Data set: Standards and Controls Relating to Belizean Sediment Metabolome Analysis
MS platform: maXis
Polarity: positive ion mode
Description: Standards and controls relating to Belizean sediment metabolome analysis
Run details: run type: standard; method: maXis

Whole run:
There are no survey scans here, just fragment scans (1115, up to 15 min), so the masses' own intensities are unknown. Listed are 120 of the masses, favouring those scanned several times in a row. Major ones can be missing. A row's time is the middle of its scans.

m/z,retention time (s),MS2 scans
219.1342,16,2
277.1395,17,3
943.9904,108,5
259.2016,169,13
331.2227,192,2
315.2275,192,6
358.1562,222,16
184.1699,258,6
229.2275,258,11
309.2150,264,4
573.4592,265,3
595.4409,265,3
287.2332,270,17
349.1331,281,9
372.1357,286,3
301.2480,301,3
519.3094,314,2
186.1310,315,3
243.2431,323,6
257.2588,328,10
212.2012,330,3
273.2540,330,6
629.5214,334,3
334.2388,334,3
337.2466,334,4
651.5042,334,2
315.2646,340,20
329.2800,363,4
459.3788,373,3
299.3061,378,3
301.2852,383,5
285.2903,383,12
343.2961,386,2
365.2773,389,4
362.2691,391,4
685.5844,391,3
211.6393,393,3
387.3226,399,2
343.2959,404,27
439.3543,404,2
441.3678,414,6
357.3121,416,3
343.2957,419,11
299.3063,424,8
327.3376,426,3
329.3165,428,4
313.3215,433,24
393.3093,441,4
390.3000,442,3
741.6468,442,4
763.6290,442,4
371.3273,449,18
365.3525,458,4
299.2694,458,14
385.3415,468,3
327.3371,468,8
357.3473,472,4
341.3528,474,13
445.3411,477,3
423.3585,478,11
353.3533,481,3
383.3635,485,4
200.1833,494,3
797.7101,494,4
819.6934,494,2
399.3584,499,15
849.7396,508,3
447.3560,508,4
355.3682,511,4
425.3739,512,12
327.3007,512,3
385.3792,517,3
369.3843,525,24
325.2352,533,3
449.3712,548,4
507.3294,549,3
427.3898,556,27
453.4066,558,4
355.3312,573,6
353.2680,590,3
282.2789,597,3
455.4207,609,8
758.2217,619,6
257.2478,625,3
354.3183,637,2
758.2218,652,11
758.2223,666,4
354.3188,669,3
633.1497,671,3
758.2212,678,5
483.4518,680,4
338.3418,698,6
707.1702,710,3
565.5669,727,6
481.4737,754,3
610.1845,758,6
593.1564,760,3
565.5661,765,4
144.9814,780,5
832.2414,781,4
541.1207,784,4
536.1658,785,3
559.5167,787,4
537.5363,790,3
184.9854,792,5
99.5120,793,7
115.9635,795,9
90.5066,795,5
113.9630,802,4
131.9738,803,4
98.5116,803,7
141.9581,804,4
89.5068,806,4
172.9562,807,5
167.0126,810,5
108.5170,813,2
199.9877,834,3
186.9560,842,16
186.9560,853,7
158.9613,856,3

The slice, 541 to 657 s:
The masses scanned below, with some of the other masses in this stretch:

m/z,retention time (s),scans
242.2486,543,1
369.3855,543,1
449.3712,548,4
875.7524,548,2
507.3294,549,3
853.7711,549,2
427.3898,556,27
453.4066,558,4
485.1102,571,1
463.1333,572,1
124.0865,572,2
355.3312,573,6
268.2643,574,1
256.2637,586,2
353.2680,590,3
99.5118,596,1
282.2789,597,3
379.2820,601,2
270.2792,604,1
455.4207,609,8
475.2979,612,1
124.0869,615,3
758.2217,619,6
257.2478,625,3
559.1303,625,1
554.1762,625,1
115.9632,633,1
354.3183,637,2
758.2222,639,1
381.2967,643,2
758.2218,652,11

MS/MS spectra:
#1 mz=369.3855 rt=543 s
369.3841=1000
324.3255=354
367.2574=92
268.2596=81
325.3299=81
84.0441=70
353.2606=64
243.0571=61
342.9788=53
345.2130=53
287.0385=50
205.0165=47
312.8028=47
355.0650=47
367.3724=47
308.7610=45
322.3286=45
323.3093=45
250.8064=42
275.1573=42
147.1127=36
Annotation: Mass differences fit C2H7N to 324.3255.

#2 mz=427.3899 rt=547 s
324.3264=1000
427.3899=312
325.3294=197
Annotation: Ion formula probably C25H51N2O3+. A better scan would help confirm this.

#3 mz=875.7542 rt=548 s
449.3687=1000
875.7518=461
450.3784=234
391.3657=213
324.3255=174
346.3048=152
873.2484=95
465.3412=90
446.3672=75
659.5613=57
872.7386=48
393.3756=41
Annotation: Ion formula probably C50H100N4NaO6+. Another ion of the same compound would help confirm this. (p = 0.77).
Fragment ions:
875.7518: C50H100N4NaO6+ (precursor)
659.5613: C36H75N4O6+
446.3672: C25H49N3NaO2+
391.3657: C25H47N2O+

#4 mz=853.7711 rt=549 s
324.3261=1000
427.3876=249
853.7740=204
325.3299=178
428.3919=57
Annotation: Ion formula probably C50H101N4O6+.

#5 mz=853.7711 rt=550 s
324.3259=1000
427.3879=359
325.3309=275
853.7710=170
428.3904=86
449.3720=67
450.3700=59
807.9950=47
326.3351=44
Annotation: Ion formula probably C50H101N4O6+.

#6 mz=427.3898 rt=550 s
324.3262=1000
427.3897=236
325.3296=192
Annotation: Ion formula probably C25H51N2O3+. A better scan would help confirm this.

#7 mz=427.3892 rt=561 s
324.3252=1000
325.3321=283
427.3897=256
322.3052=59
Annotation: Ranked ion formulas (unconfirmed): C25H51N2O3+ 0.31.

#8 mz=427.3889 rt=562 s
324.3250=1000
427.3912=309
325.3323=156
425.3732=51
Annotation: Ranked ion formulas (unconfirmed): C25H51N2O3+ 0.36.

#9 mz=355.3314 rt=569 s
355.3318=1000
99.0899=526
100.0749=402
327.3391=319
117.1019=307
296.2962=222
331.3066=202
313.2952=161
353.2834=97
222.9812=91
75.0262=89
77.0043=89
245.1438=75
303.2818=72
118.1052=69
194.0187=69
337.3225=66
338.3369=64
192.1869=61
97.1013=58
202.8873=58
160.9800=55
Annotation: Unassigned.

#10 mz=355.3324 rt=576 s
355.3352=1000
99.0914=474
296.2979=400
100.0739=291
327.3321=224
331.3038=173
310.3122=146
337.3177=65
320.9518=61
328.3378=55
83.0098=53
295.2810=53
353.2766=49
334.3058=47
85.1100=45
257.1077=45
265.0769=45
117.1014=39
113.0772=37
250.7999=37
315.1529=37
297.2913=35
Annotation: No confident match or formula.

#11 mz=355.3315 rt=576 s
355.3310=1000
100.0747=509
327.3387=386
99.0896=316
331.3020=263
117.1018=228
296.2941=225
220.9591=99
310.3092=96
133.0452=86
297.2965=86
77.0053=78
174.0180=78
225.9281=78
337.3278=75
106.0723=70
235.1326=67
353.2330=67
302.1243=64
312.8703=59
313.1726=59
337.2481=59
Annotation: Mass differences fit CH3NO to 310.3092.

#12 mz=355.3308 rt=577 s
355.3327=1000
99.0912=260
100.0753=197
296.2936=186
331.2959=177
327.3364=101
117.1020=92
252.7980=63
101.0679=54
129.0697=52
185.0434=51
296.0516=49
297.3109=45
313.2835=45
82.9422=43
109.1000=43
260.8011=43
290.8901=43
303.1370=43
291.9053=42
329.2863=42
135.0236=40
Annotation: Ranked ion formulas (unconfirmed): C21H43N2O2+ 0.27. Mass differences fit C3H6 to 313.2835.

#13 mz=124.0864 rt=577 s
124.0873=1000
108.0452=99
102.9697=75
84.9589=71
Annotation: Ion formula probably C6H10N3+.

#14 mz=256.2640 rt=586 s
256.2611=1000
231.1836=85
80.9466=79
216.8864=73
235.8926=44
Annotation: Ion formula probably C16H34NO+. May be an in-source fragment.

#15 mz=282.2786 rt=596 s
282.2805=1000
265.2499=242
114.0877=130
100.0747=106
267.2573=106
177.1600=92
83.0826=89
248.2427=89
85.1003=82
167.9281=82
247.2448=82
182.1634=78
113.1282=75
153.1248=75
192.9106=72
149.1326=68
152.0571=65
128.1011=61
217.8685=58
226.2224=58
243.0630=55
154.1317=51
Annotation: Mass differences fit NH3 to 265.2499.

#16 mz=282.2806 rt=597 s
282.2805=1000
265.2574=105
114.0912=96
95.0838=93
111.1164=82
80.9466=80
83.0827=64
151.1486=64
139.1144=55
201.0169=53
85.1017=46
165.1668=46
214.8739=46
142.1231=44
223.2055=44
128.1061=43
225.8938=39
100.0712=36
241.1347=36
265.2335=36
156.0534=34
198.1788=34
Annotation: Mass differences fit C3H9N to 223.2055.

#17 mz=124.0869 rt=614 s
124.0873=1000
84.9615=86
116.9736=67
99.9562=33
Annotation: Ion formula probably C6H10N3+.

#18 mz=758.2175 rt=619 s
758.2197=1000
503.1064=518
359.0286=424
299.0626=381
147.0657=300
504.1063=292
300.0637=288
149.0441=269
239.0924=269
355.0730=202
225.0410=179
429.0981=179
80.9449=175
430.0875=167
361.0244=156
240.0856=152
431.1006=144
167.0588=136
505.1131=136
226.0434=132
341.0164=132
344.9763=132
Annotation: Reads as siloxane background ion. A better scan would help confirm this. (p = 0.93)

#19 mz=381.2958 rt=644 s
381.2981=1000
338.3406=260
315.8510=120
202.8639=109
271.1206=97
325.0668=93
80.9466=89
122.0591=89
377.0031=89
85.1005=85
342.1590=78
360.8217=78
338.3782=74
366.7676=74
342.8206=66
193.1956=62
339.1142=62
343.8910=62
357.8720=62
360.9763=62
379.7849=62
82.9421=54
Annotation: No confident match or formula.

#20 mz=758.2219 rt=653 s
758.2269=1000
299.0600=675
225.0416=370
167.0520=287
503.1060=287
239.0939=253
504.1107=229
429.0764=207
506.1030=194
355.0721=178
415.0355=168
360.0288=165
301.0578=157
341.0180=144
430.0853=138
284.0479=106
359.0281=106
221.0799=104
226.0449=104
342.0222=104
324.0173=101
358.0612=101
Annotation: Reads as siloxane background ion. A better scan would help confirm this. (p = 0.93)

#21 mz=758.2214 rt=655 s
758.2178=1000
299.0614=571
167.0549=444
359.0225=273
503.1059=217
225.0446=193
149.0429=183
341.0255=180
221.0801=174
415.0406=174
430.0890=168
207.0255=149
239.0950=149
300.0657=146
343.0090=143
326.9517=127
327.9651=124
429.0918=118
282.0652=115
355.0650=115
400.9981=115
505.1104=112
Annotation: Reads as siloxane background ion. A better scan would help confirm this. (p = 0.93)

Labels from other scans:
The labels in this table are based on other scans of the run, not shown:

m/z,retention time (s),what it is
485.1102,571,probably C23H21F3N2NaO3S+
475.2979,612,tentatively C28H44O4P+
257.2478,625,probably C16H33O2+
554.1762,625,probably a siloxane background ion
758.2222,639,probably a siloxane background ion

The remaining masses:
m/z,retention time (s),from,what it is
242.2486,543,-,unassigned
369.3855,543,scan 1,unassigned
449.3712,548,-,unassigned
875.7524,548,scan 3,tentatively C50H100N4NaO6+
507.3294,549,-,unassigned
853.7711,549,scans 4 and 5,tentatively C50H101N4O6+
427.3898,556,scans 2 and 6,tentatively C25H51N2O3+
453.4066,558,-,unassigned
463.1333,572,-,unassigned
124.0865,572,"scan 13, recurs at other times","tentatively C6H10N3+ (perhaps background, or a peak's tail)"
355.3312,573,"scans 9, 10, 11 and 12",unassigned
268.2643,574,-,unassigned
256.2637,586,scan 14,tentatively C16H34NO+
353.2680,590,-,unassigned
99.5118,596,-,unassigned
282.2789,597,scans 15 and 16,unassigned
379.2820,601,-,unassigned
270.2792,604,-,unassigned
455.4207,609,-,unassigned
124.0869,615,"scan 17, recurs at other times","tentatively C6H10N3+ (perhaps background, or a peak's tail)"
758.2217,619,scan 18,probably a siloxane background ion
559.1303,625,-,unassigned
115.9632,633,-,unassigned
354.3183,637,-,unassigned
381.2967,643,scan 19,unassigned
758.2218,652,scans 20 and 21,probably a siloxane background ion